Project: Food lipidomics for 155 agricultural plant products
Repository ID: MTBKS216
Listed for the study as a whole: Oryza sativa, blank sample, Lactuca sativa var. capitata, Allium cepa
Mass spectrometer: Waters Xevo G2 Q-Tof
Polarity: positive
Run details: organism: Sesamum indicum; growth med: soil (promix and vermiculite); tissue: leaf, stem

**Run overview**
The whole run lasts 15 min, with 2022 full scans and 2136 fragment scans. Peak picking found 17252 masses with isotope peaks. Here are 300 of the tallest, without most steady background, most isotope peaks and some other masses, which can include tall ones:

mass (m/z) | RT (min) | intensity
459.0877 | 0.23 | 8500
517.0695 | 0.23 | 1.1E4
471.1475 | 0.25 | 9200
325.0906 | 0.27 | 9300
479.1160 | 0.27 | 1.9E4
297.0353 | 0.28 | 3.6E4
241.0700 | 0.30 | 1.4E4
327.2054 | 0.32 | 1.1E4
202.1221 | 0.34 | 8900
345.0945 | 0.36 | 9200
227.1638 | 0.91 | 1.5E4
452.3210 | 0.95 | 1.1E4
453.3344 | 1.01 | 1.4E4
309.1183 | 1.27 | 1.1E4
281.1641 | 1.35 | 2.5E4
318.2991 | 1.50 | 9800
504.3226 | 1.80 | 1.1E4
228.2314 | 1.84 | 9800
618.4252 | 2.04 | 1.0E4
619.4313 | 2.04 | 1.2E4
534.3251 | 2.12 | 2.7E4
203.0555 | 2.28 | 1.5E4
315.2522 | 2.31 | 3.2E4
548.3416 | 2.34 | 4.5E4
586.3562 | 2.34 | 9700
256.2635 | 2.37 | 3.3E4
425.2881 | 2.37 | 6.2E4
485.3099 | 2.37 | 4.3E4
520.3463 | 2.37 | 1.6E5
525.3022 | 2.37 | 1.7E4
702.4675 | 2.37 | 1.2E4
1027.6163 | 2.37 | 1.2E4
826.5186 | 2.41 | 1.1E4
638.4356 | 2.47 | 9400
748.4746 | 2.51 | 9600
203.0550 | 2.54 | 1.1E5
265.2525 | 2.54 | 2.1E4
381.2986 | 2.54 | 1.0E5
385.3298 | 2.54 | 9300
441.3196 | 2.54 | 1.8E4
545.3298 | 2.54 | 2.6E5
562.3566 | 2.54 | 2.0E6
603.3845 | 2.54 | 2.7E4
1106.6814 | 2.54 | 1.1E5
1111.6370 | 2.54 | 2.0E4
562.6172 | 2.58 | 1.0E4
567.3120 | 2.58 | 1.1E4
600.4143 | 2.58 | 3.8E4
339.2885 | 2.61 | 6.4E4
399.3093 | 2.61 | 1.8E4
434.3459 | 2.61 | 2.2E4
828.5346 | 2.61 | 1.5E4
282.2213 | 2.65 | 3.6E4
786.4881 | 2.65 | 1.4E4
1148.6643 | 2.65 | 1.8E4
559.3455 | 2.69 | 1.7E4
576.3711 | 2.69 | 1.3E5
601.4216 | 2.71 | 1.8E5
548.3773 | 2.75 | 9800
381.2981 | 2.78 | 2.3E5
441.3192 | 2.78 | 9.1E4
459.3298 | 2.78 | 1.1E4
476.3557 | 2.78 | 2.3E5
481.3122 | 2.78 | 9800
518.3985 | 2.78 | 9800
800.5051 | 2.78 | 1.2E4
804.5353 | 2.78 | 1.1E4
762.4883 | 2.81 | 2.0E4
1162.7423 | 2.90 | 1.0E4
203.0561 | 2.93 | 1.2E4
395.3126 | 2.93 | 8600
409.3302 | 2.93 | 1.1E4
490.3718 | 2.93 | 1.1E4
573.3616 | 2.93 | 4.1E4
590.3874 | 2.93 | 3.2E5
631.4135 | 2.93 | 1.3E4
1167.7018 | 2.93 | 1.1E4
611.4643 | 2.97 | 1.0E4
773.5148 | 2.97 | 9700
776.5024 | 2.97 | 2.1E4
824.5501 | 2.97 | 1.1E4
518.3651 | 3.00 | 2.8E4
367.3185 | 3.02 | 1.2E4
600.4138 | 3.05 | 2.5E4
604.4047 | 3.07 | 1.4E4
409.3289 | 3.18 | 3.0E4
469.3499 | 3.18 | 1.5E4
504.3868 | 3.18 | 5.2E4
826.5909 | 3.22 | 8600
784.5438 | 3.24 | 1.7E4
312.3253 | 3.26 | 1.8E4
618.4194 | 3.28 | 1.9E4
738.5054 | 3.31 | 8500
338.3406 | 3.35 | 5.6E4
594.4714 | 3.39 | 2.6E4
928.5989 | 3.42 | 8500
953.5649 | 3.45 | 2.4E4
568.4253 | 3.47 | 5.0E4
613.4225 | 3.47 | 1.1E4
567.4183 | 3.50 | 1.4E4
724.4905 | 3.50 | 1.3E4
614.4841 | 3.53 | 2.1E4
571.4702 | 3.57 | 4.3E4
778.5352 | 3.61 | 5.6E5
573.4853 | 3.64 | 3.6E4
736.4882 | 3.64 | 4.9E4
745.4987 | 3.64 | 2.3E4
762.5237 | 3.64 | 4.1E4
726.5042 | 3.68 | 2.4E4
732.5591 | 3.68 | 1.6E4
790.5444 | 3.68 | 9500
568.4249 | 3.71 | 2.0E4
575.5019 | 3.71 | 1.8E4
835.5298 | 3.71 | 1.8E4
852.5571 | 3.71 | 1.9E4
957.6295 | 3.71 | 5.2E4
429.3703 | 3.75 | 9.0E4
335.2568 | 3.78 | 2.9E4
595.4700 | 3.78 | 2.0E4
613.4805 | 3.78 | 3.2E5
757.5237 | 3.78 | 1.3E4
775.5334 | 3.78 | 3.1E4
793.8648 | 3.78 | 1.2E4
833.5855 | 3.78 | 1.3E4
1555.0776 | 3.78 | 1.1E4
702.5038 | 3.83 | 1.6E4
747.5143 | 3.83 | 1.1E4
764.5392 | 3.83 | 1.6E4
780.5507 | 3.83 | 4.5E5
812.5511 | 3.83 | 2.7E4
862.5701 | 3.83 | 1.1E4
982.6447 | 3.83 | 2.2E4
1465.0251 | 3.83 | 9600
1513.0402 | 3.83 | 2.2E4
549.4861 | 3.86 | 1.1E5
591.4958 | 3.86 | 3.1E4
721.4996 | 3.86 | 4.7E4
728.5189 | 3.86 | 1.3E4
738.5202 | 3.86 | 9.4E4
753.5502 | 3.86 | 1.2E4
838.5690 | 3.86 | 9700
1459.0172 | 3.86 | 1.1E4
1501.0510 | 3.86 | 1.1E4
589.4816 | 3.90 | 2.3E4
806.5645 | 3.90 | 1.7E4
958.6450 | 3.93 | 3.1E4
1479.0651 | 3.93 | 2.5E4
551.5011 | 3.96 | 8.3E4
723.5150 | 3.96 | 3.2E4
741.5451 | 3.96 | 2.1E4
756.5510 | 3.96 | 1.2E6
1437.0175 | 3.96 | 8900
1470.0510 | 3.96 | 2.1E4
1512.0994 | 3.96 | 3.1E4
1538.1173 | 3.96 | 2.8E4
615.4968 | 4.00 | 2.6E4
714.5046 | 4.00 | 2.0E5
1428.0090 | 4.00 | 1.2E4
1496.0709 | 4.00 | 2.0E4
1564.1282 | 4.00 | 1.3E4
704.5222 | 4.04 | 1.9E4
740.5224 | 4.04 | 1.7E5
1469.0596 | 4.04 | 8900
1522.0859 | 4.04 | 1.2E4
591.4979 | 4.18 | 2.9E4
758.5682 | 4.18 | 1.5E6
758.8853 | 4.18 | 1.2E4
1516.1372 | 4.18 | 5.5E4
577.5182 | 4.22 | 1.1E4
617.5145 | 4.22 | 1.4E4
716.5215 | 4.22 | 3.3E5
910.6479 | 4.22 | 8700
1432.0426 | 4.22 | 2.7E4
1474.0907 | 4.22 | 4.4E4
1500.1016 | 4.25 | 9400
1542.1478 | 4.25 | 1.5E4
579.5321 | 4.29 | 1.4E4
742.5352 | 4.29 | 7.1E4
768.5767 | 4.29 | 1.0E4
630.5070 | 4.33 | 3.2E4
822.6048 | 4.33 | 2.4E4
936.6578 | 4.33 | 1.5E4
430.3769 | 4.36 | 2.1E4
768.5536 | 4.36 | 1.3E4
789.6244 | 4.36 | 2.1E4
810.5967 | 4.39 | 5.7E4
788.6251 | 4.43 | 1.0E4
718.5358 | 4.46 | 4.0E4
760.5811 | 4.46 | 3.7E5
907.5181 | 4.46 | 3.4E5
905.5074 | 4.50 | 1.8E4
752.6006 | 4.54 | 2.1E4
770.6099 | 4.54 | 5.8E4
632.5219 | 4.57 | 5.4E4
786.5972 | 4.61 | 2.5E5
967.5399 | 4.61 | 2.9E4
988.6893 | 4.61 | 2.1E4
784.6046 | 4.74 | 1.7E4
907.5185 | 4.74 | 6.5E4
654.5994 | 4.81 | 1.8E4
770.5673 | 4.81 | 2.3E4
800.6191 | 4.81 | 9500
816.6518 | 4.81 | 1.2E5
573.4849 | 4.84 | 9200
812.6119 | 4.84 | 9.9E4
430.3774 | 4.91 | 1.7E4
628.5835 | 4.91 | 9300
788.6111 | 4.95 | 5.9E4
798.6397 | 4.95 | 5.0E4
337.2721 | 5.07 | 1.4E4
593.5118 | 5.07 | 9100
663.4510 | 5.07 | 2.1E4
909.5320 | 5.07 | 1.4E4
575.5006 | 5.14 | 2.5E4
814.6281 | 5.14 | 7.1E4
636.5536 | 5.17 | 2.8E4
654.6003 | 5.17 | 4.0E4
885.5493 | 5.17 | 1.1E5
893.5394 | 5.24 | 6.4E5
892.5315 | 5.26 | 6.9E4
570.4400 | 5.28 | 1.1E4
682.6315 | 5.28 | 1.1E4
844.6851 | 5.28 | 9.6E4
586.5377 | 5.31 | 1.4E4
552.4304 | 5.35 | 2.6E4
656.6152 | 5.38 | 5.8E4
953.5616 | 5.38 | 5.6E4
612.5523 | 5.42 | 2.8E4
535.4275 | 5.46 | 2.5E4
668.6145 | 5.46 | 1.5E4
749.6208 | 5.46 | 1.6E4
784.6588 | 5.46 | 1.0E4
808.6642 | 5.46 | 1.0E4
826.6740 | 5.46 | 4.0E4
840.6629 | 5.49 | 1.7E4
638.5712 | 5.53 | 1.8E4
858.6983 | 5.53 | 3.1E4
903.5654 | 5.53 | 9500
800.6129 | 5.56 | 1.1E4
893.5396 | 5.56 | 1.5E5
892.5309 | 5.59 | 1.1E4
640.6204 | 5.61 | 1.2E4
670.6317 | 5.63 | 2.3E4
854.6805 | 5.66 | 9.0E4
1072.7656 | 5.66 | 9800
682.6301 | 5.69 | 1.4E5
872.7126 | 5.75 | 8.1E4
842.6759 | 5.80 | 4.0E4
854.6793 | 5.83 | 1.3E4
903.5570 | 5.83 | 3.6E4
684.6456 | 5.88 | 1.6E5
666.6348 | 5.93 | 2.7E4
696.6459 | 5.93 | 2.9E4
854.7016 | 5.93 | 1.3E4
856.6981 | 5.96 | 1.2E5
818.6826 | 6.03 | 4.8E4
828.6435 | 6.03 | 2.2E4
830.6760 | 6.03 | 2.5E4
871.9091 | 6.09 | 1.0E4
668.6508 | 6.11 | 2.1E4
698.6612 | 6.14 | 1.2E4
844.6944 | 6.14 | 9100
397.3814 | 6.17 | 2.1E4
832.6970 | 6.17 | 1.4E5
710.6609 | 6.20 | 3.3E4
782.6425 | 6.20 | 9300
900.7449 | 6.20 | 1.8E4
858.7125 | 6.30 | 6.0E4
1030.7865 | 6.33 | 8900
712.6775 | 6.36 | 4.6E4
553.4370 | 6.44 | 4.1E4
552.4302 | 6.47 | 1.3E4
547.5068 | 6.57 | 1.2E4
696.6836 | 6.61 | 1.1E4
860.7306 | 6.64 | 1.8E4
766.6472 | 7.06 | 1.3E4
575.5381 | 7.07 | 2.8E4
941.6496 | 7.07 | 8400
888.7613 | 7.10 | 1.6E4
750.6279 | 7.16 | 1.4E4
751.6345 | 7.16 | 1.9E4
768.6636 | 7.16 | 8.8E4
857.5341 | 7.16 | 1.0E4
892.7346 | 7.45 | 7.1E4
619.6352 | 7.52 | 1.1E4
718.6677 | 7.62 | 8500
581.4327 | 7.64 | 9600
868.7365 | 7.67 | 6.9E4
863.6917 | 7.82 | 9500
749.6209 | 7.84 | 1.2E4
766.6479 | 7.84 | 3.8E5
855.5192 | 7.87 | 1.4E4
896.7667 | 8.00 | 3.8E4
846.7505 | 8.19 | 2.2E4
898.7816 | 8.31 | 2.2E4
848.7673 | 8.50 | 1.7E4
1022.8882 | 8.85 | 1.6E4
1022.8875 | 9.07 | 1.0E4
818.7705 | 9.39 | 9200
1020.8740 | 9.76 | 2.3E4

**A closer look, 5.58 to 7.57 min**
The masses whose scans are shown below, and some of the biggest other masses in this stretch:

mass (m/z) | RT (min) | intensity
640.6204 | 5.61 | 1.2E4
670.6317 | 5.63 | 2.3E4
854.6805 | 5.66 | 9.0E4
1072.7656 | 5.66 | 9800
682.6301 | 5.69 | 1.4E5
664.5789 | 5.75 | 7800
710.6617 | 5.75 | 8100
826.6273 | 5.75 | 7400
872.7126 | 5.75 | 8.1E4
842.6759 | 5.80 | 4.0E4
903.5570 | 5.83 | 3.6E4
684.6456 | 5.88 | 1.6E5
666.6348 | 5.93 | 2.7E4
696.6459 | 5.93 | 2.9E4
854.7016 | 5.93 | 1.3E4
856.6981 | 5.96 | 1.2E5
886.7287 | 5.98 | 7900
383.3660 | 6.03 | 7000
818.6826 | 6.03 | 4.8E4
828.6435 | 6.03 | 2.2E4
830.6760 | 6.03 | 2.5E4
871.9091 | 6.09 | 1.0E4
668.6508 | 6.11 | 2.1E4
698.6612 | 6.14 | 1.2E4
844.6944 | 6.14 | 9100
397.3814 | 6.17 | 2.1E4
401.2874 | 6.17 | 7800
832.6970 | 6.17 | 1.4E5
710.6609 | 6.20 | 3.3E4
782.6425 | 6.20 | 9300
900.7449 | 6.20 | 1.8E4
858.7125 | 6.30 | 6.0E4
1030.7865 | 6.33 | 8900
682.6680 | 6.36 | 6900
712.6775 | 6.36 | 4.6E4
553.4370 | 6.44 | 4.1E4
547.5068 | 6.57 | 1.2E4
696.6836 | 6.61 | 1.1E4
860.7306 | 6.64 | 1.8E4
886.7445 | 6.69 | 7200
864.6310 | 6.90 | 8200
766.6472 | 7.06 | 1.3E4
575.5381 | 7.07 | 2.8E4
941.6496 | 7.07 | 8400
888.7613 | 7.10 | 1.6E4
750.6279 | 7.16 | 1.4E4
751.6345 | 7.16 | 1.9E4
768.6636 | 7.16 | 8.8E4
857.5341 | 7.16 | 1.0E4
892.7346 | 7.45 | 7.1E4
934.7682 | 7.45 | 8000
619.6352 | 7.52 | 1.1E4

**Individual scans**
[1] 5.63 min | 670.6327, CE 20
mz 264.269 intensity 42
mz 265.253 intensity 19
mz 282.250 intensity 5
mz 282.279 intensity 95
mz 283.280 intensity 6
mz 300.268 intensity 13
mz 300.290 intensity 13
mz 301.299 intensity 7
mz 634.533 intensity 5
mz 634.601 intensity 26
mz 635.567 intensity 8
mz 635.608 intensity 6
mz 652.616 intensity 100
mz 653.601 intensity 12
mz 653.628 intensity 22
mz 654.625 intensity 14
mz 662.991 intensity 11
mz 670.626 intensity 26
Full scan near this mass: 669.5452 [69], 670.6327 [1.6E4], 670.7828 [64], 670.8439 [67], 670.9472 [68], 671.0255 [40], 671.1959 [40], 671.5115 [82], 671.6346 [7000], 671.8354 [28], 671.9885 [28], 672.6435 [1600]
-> Ion formula C41H84NO5+; adduct and structure open.
Peak formulas, by exact mass:
- 653.601 = C41H81O5+ (loss of NH3)
- 300.290 = C18H38NO2+
- 300.268 = C21H34N+
- 282.279 = C18H36NO+
- 265.253 = C18H33O+
- 264.269 = C18H34N+

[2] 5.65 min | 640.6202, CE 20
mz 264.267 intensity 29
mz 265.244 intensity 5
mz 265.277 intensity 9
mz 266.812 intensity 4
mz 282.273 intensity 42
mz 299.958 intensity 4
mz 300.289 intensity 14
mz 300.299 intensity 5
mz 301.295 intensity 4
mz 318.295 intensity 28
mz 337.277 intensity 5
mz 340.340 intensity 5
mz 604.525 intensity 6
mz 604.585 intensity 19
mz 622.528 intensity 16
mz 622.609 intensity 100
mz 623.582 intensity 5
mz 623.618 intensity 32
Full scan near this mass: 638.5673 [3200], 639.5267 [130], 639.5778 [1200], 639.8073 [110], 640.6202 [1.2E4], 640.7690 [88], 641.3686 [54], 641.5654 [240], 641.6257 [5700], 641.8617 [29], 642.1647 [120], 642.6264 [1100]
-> C40H82NO4+; most likely C40H81NO4 as [M+H]+. No structure assigned. A better scan would help confirm this.
Peak formulas, by exact mass:
- 622.609 = C40H80NO3+ (loss of H2O)
- 300.289 = C18H38NO2+
- 264.267 = C18H34N+

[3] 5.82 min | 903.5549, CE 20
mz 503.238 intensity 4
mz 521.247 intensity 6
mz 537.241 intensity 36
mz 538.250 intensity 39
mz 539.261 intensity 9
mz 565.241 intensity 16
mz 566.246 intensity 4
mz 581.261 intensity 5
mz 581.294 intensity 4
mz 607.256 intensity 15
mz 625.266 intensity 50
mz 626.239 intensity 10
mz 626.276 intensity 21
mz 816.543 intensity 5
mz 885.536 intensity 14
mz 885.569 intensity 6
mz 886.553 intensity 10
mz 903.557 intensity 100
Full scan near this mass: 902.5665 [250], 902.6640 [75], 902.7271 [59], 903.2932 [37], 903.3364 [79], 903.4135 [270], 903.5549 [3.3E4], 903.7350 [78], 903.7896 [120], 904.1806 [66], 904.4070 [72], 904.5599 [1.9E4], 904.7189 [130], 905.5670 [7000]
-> [M+H]+ of C55H74N4O7; a weak lead is C=Cc1c(C)c2cc3nc(c4c5nc(cc6[nH]c(cc1[nH]2)c(C)c6CC)C(C)=C5C(=O)OC4(O)C(=O)OC)C(CCC(=O)OCC=C(C)CCCC(C)CCCC(C)CCCC(C)C)C3C or something close to it. A better scan would help confirm this.
Peak formulas, by exact mass:
- 903.557 = C55H75N4O7+ (precursor)
- 625.266 = C35H37N4O7+
- 607.256 = C35H35N4O6+
- 581.261 = C35H37N2O6+
- 565.241 = C33H33N4O5+
- 537.241 = C33H33N2O5+
- 521.247 = C33H33N2O4+

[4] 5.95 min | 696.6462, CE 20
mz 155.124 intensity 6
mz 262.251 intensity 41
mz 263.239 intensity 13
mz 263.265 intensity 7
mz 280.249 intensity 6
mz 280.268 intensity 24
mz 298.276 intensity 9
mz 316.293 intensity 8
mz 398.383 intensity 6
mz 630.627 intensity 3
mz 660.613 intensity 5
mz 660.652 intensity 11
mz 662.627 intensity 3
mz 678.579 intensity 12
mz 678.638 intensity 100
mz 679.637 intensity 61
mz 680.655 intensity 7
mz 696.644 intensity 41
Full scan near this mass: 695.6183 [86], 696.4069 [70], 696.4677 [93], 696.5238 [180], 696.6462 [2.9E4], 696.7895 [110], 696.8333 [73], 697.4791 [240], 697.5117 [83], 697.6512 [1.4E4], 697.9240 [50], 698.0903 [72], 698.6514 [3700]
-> A weak lead: Cer 43:1;O4, C43H85NO5, [M+H]+. A better scan would help confirm this.
Peak formulas, by exact mass:
- 696.644 = C43H86NO5+ (precursor)
- 678.638 = C43H84NO4+ (loss of H2O)
- 298.276 = C18H36NO2+
- 263.239 = C18H31O+
- 262.251 = C18H32N+

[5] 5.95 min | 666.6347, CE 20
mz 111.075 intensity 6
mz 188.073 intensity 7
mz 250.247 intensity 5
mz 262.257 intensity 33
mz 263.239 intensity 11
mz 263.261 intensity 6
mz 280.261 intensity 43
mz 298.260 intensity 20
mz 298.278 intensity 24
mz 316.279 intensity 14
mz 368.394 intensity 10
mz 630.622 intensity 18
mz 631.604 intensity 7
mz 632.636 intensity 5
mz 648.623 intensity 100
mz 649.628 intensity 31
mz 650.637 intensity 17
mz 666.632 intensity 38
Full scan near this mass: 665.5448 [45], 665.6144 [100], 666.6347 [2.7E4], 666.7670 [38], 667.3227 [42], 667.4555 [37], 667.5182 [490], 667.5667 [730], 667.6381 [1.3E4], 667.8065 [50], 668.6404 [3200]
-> C42H84NO4+; most likely C42H83NO4 as [M+H]+. No structure assigned. A better scan would help confirm this.
Peak formulas, by exact mass:
- 666.632 = C42H84NO4+ (precursor)
- 648.623 = C42H82NO3+ (loss of H2O)
- 631.604 = C42H79O3+ (loss of H2O + NH3)
- 630.622 = C42H80NO2+ (loss of 2 H2O)
- 280.261 = C18H34NO+
- 263.239 = C18H31O+

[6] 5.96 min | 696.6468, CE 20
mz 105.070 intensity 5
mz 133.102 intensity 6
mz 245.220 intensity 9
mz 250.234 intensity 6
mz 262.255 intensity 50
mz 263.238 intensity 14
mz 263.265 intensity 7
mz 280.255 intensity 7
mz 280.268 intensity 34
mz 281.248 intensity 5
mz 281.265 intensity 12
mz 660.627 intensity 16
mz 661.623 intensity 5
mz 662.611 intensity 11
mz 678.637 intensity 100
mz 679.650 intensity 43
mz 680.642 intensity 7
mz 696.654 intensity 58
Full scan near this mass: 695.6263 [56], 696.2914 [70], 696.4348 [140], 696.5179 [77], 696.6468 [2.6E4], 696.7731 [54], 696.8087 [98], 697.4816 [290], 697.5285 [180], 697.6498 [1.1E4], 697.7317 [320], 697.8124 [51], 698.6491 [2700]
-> C43H86NO5+; most likely C43H85NO5 as [M+H]+. No structure assigned. Class: Sphingolipids.
Peak formulas, by exact mass:
- 696.654 = C43H86NO5+ (precursor)
- 678.637 = C43H84NO4+ (loss of H2O)
- 662.611 = C42H80NO4+
- 660.627 = C43H82NO3+ (loss of 2 H2O)
- 281.248 = C18H33O2+
- 263.238 = C18H31O+
- 262.255 = C18H32N+
- 133.102 = C10H13+
- 105.070 = C8H9+

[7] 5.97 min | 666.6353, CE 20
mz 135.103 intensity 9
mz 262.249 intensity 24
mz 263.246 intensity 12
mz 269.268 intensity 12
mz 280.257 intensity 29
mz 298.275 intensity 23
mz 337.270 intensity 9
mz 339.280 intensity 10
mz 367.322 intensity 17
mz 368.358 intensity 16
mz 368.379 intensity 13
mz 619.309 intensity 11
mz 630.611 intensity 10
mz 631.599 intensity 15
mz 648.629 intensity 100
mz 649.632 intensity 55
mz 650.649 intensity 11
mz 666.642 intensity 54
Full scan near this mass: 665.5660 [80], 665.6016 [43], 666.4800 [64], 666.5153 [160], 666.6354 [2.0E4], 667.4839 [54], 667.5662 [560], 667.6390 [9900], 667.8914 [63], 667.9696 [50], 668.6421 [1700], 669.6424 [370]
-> C42H84NO4+; most likely C42H83NO4 as [M+H]+. No structure assigned. Class: Sphingolipids. A better scan would help confirm this.
Peak formulas, by exact mass:
- 666.642 = C42H84NO4+ (precursor)
- 648.629 = C42H82NO3+ (loss of H2O)
- 631.599 = C42H79O3+ (loss of H2O + NH3)
- 630.611 = C42H80NO2+ (loss of 2 H2O)
- 367.322 = C23H43O3+
- 298.275 = C18H36NO2+
- 135.103 = C6H15O3+

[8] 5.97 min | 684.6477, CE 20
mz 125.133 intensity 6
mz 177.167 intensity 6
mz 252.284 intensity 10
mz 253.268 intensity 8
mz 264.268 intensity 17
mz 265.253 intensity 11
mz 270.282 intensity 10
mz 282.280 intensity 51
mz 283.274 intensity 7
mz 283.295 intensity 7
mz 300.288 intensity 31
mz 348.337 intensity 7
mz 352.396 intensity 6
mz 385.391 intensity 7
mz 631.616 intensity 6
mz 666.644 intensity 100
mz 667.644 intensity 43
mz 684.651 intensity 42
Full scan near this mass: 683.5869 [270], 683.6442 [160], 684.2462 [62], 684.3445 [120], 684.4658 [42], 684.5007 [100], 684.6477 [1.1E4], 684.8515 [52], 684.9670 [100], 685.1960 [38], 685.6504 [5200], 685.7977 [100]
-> C42H86NO5+; most likely C42H85NO5 as [M+H]+. No structure assigned. Class: Sphingolipids.
Peak formulas, by exact mass:
- 684.651 = C42H86NO5+ (precursor)
- 666.644 = C42H84NO4+ (loss of H2O)
- 352.396 = C24H50N+
- 300.288 = C18H38NO2+
- 282.280 = C18H36NO+
- 270.282 = C17H36NO+
- 265.253 = C18H33O+
- 264.268 = C18H34N+
- 125.133 = C9H17+

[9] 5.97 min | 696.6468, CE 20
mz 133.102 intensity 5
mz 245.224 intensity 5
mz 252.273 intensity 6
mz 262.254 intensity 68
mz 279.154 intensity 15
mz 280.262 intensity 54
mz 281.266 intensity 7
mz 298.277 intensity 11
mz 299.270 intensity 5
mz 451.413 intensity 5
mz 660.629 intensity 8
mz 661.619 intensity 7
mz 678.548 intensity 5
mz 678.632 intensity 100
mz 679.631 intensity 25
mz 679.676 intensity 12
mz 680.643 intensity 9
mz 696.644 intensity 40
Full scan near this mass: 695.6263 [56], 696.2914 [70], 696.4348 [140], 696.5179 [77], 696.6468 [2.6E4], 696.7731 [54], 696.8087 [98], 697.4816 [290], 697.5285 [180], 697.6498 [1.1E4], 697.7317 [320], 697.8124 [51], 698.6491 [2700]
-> A weak lead: Cer 43:1;O4, C43H85NO5, [M+H]+. A better scan would help confirm this.
Peak formulas, by exact mass:
- 696.644 = C43H86NO5+ (precursor)
- 679.631 = C43H83O5+ (loss of NH3)
- 678.632 = C43H84NO4+ (loss of H2O)
- 661.619 = C43H81O4+ (loss of H2O + NH3)
- 660.629 = C43H82NO3+ (loss of 2 H2O)
- 451.413 = C29H55O3+
- 299.270 = C22H35+
- 298.277 = C18H36NO2+
- 280.262 = C18H34NO+
- 262.254 = C18H32N+
- 245.224 = C18H29+
- 133.102 = C10H13+

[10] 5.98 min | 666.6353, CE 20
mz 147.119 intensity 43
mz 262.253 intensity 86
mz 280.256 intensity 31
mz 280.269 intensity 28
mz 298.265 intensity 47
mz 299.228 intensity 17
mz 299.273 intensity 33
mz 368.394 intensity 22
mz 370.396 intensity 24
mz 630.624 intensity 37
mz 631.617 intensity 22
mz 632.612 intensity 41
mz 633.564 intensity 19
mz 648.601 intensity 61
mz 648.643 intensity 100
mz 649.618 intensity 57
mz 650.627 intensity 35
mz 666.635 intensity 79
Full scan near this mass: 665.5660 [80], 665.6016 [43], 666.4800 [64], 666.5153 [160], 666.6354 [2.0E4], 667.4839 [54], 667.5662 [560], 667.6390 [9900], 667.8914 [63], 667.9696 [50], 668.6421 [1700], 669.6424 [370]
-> C42H84NO4+; most likely C42H83NO4 as [M+H]+. No structure assigned. Class: Sphingolipids. A better scan would help confirm this.
Peak formulas, by exact mass:
- 666.635 = C42H84NO4+ (precursor)
- 649.618 = C42H81O4+ (loss of NH3)
- 630.624 = C42H80NO2+ (loss of 2 H2O)
- 299.273 = C22H35+
- 262.253 = C18H32N+
- 147.119 = C11H15+

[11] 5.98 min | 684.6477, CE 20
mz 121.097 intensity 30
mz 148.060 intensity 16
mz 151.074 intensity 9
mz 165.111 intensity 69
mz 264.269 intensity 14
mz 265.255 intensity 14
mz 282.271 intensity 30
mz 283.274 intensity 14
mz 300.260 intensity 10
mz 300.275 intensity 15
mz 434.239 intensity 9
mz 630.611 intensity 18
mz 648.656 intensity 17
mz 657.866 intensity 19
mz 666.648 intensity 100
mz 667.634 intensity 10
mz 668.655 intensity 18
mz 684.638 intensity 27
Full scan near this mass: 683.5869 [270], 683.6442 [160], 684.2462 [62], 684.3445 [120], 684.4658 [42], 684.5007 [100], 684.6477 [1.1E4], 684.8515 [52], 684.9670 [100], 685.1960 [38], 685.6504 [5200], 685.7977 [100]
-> Best ion formula, uncertain: C42H86NO5+.

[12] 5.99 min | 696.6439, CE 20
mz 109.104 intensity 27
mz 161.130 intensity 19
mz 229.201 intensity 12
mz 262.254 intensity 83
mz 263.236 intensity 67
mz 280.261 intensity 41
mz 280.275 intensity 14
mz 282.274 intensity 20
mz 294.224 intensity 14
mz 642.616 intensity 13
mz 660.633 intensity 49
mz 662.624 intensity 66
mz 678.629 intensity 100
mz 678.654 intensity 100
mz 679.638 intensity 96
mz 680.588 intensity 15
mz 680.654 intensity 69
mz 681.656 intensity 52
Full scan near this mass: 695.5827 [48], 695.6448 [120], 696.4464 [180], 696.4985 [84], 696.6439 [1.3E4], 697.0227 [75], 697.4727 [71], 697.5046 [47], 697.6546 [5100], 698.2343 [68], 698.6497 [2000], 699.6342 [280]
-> Ion formula C43H86NO5+; adduct and structure open. A better scan would help confirm this.

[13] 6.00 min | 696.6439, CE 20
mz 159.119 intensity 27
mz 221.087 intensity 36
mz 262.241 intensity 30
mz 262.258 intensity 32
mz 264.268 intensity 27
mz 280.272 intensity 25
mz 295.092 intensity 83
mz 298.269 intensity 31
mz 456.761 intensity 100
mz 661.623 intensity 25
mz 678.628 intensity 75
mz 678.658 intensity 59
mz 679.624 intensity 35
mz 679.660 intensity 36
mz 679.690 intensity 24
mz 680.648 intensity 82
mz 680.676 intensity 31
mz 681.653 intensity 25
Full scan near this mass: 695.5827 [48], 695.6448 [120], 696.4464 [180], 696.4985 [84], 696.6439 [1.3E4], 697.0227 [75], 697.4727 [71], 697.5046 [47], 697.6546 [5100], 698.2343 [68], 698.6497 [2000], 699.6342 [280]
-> Best ion formula, uncertain: C43H86NO5+. A better scan would help confirm this. Much of the strong signal is not assigned to this ion.

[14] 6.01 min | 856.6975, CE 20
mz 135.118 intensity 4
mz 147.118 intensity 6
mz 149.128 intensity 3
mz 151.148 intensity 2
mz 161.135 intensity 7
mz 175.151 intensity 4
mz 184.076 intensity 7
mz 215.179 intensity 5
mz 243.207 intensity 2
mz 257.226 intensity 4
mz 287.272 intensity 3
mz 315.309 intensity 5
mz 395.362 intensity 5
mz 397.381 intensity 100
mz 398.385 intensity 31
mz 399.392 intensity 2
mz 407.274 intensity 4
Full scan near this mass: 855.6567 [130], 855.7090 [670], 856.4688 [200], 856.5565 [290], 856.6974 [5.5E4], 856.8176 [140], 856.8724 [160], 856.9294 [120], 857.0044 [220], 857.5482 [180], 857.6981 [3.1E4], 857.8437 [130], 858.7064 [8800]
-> [M+NH4]+ of C53H90O7; a weak lead is CCCCCC=CCC=CCCCCCCCC(=O)OCC1OC(OC2CCC3(C)C(=CCC4C3CCC3(C)C(C(C)CCC(CC)C(C)C)CCC43)C2)C(O)C(O)C1O or something close to it.
Peak formulas, by exact mass:
- 397.381 = C29H49+
- 215.179 = C16H23+
- 184.076 = C12H10NO+
- 147.118 = C11H15+

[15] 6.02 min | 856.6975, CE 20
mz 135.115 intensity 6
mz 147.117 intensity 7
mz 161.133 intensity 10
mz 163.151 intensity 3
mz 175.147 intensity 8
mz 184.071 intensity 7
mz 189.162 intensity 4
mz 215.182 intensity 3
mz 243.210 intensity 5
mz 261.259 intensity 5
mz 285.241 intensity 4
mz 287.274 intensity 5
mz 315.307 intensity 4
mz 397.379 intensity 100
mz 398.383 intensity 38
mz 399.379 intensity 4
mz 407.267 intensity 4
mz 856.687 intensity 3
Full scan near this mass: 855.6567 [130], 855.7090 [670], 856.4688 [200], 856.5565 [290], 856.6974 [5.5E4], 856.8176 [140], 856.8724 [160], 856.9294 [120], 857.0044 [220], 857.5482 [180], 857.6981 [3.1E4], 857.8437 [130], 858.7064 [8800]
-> [M+NH4]+ of C53H90O7; a weak lead is CCCCCC=CCC=CCCCCCCCC(=O)OCC1OC(OC2CCC3(C)C(=CCC4C3CCC3(C)C(C(C)CCC(CC)C(C)C)CCC43)C2)C(O)C(O)C1O or something close to it. Class: Steroids and steroid derivatives.
Peak formulas, by exact mass:
- 397.379 = C29H49+
- 287.274 = C21H35+
- 261.259 = C19H33+
- 243.210 = C18H27+
- 175.147 = C13H19+
- 161.133 = C12H17+
- 147.117 = C11H15+
- 135.115 = C10H15+

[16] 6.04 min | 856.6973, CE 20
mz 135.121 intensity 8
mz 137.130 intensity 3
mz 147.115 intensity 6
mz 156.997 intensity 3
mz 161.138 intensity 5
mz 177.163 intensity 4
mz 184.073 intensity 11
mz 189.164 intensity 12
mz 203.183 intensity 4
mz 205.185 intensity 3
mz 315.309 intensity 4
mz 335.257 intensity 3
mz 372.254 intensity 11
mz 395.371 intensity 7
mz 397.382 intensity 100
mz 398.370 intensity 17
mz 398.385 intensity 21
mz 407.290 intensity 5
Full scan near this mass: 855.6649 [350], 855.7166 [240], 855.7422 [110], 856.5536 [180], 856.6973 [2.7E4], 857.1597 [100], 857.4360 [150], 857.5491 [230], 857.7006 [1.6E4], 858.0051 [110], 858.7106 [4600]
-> [M+NH4]+ of C53H90O7; a weak lead is CCCCCC=CCC=CCCCCCCCC(=O)OCC1OC(OC2CCC3(C)C(=CCC4C3CCC3(C)C(C(C)CCC(CC)C(C)C)CCC43)C2)C(O)C(O)C1O or something close to it.
Peak formulas, by exact mass:
- 397.382 = C29H49+
- 395.371 = C29H47+
- 372.254 = C23H34NO3+
- 189.164 = C14H21+

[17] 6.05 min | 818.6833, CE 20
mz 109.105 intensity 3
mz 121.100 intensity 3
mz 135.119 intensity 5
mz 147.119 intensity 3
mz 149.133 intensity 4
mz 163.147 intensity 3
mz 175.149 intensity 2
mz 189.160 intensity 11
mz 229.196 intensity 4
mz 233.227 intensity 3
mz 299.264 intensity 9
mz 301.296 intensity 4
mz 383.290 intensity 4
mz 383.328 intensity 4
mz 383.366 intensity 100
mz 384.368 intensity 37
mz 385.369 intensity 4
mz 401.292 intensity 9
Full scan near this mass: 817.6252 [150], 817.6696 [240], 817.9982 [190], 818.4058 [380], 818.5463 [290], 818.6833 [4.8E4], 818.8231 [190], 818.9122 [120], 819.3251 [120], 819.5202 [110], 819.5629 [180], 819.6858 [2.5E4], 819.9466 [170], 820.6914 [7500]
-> [M+NH4]+ of C50H88O7; a weak lead is CCCCCCCCCCCCCCCC(=O)OCC1OC(OC2CCC3(C)C(=CCC4C3CCC3(C)C(C(C)CCC(C)C(C)C)CCC43)C2)C(O)C(O)C1O or something close to it. Class: Steroids and steroid derivatives.
Peak formulas, by exact mass:
- 401.292 = C22H41O6+
- 383.366 = C28H47+
- 383.328 = C27H43O+
- 229.196 = C17H25+
- 149.133 = C11H17+

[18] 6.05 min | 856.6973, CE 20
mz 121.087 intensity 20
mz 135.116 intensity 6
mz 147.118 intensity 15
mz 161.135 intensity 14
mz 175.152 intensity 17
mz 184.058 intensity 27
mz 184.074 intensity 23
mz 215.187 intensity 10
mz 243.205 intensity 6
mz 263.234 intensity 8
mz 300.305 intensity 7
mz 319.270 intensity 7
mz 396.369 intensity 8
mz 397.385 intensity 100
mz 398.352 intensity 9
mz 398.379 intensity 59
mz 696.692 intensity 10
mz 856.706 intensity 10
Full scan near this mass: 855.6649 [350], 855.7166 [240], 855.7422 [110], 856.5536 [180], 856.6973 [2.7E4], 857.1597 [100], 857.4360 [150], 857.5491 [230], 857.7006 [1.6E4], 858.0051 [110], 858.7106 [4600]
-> Best ion formula, uncertain: C53H94NO7+. Class: Steroids and steroid derivatives.
Peak formulas, by exact mass:
- 856.706 = C53H94NO7+ (precursor)
- 398.379 = C28H48N+
- 397.385 = C29H49+
- 147.118 = C11H15+
- 135.116 = C10H15+
- 121.087 = C5H13O3+

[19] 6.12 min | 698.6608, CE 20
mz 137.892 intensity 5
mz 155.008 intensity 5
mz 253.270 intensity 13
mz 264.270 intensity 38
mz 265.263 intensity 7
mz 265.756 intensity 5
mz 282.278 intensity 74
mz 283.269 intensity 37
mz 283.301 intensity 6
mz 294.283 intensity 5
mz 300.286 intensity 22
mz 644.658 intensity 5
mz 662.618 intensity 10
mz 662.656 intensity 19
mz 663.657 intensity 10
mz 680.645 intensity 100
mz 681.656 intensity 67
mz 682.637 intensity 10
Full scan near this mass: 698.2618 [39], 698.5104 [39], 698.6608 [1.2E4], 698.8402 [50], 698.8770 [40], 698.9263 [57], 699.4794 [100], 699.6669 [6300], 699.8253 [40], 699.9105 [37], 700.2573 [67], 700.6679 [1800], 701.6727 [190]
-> Best ion formula, uncertain: C43H88NO5+. A better scan would help confirm this.
Peak formulas, by exact mass:
- 682.637 = C42H84NO5+ (loss of CH4)
- 300.286 = C18H38NO2+
- 283.301 = C19H39O+
- 282.278 = C18H36NO+
- 264.270 = C18H34N+

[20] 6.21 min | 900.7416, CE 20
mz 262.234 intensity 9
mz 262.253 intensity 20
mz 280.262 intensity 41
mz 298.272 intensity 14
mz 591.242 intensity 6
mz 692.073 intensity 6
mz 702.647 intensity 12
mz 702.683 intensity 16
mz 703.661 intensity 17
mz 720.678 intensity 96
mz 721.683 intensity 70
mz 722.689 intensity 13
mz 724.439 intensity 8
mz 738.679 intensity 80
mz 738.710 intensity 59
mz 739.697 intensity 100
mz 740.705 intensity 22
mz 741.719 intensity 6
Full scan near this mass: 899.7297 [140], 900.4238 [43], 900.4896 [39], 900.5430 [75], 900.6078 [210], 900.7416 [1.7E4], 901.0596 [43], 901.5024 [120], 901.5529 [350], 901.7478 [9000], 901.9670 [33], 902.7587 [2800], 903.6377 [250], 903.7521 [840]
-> Probably HexCer 46:1;O4, C52H101NO10, as [M+H]+.
Peak formulas, by exact mass:
- 739.697 = C50H91O3+
- 738.710 = C50H92NO2+
- 738.679 = C49H88NO3+
- 721.683 = C50H89O2+
- 703.661 = C46H87O4+ (loss of C6H15NO6)
- 702.683 = C46H88NO3+ (loss of C6H14O7)
- 298.272 = C18H36NO2+
- 280.262 = C18H34NO+
- 262.253 = C18H32N+

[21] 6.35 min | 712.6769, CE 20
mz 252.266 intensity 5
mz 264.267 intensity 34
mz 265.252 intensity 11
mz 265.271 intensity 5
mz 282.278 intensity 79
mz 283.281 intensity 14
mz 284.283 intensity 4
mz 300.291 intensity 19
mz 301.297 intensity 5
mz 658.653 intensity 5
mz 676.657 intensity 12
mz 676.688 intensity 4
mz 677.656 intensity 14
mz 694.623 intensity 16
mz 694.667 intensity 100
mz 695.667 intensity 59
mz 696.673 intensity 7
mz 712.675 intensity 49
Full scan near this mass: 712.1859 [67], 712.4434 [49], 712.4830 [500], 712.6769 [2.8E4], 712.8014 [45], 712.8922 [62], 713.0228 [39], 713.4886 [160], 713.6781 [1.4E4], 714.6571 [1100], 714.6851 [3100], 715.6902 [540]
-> C44H90NO5+; most likely C44H89NO5 as [M+H]+. No structure assigned. Class: Sphingolipids.
Peak formulas, by exact mass:
- 712.675 = C44H90NO5+ (precursor)
- 694.667 = C44H88NO4+ (loss of H2O)
- 676.657 = C44H86NO3+ (loss of 2 H2O)
- 658.653 = C44H84NO2+ (loss of 3 H2O)
- 300.291 = C18H38NO2+
- 282.278 = C18H36NO+
- 265.252 = C18H33O+
- 264.267 = C18H34N+
- 252.266 = C17H34N+

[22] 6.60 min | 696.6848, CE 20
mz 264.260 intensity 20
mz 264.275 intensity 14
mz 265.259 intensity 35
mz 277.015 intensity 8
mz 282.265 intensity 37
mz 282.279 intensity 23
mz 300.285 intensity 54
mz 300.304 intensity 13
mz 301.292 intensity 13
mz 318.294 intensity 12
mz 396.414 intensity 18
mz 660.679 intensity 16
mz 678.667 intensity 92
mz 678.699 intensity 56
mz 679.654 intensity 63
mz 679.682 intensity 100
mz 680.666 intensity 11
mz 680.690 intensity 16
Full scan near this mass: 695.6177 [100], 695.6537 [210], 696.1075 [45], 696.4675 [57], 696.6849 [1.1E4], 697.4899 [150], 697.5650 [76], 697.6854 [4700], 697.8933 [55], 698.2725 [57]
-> Best ion formula, uncertain: C44H90NO4+.

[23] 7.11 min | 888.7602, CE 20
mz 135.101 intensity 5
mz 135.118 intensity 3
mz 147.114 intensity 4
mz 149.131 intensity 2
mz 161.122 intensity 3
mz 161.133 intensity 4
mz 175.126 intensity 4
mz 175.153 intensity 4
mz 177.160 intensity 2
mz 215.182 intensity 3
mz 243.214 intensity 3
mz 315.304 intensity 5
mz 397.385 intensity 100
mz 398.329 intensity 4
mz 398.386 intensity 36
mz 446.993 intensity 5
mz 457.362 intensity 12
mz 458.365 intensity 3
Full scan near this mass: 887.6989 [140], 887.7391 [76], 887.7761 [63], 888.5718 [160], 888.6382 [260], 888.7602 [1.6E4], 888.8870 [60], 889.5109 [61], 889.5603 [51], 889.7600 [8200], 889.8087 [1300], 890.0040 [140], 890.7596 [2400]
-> C55H102NO7+; most likely C55H98O7 as [M+NH4]+. No structure assigned. Class: Steroids and steroid derivatives.
Peak formulas, by exact mass:
- 397.385 = C29H49+
- 315.304 = C23H39+
- 135.101 = C6H15O3+

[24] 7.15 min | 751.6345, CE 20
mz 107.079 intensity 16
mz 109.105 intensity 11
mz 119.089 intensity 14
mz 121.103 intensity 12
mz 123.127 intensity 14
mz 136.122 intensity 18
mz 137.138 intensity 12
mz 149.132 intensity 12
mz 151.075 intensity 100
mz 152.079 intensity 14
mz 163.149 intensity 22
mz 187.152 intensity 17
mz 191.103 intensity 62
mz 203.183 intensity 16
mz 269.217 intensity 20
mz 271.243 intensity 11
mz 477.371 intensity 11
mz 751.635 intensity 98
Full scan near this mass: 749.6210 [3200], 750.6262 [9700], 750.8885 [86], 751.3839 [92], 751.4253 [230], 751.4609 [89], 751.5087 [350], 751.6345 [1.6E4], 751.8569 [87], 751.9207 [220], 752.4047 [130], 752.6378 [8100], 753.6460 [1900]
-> Best ion formula, uncertain: C53H83O2+. This ion alone may not settle the call.

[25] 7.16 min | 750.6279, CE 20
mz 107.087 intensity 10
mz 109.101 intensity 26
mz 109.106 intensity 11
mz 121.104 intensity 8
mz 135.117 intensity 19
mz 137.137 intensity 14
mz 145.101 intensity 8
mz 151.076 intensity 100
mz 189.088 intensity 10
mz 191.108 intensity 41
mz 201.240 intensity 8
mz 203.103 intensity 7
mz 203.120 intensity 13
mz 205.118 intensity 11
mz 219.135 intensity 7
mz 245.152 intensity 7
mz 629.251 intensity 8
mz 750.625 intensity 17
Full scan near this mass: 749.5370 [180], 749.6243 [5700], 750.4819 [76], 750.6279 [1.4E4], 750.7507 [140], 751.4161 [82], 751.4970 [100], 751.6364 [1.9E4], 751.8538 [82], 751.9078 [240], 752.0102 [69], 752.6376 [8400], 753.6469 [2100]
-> By mass alone: 135.117 C10H15+, 107.087 C8H11+. No formula scored well. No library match.

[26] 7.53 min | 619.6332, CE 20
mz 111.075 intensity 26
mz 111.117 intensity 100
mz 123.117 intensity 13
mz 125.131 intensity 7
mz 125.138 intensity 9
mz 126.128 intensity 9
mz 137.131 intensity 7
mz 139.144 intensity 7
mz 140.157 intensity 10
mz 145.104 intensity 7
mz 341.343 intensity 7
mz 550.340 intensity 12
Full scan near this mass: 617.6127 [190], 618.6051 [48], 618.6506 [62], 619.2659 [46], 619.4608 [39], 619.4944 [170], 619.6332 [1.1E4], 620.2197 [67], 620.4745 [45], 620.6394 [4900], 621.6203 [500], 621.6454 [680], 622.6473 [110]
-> By mass alone: 126.128 C8H16N+, 125.131 C9H17+, 111.117 C8H15+. Formula candidates: C42H83O2+, score 0.32. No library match.

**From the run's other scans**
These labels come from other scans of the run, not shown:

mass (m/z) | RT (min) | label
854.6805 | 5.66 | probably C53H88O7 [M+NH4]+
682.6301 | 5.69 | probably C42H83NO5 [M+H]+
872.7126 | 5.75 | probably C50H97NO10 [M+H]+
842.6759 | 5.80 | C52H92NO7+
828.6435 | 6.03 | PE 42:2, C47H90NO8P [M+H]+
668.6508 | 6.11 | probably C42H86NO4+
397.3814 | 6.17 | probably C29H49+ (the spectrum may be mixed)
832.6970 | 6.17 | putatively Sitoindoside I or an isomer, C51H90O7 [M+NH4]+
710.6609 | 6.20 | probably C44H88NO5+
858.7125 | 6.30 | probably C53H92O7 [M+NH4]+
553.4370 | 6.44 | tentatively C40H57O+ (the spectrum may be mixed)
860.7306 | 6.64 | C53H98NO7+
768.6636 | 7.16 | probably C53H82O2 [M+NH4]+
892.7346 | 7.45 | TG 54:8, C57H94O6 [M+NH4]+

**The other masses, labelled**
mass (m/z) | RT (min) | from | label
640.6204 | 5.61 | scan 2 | probably C40H81NO4 [M+H]+
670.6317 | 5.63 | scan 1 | C41H84NO5+
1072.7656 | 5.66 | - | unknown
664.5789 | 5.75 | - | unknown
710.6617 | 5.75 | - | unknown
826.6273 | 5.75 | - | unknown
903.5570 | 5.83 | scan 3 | tentatively C=Cc1c(C)c2cc3nc(c4c5nc(cc6[nH]c(cc1[nH]2)c(C)c6CC)C(C)=C5C(=O)OC4(O)C(=O)OC)C(CCC(=O)OCC=C(C)CCCC(C)CCCC(C)CCCC(C)C)C3C or an isomer, C55H74N4O7 [M+H]+
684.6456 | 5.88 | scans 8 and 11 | probably C42H85NO5 [M+H]+
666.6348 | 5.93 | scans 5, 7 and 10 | probably C42H83NO4 [M+H]+
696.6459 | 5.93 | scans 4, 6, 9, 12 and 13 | tentatively Cer 43:1;O4, C43H85NO5 [M+H]+
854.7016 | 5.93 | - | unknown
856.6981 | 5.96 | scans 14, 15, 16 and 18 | tentatively CCCCCC=CCC=CCCCCCCCC(=O)OCC1OC(OC2CCC3(C)C(=CCC4C3CCC3(C)C(C(C)CCC(CC)C(C)C)CCC43)C2)C(O)C(O)C1O or an isomer, C53H90O7 [M+NH4]+
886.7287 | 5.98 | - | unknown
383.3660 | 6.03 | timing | probably an in-source fragment of the molecule that gives 818.6826 (C50H88O7)
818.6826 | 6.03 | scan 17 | tentatively CCCCCCCCCCCCCCCC(=O)OCC1OC(OC2CCC3(C)C(=CCC4C3CCC3(C)C(C(C)CCC(C)C(C)C)CCC43)C2)C(O)C(O)C1O or an isomer, C50H88O7 [M+NH4]+
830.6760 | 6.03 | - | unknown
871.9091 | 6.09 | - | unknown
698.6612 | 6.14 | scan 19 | tentatively C43H88NO5+
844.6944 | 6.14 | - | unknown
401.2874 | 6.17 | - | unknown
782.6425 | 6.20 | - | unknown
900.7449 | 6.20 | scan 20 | likely HexCer 46:1;O4, C52H101NO10 [M+H]+
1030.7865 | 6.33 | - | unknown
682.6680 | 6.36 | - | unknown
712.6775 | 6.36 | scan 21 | probably C44H89NO5 [M+H]+
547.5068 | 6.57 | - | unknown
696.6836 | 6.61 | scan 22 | tentatively C44H90NO4+
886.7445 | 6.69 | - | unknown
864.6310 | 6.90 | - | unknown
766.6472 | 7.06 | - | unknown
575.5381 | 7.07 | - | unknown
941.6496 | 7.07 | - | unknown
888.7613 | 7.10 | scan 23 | probably C55H98O7 [M+NH4]+
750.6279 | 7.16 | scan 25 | unknown
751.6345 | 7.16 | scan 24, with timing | probably [M+H]+ of the molecule that gives 768.6636 (C53H82O2)
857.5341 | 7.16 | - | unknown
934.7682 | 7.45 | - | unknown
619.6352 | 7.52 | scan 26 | unknown

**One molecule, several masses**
- At 6.03 min, 2 masses probably come from one molecule, tentatively CCCCCCCCCCCCCCCC(=O)OCC1OC(OC2CCC3(C)C(=CCC4C3CCC3(C)C(C(C)CCC(C)C(C)C)CCC43)C2)C(O)C(O)C1O or an isomer (C50H88O7): 818.6826 [M+NH4]+ and 383.3660 fragment.
- At 7.16 min, 2 masses probably come from one molecule, C53H82O2: 768.6636 [M+NH4]+ and 751.6345 [M+H]+.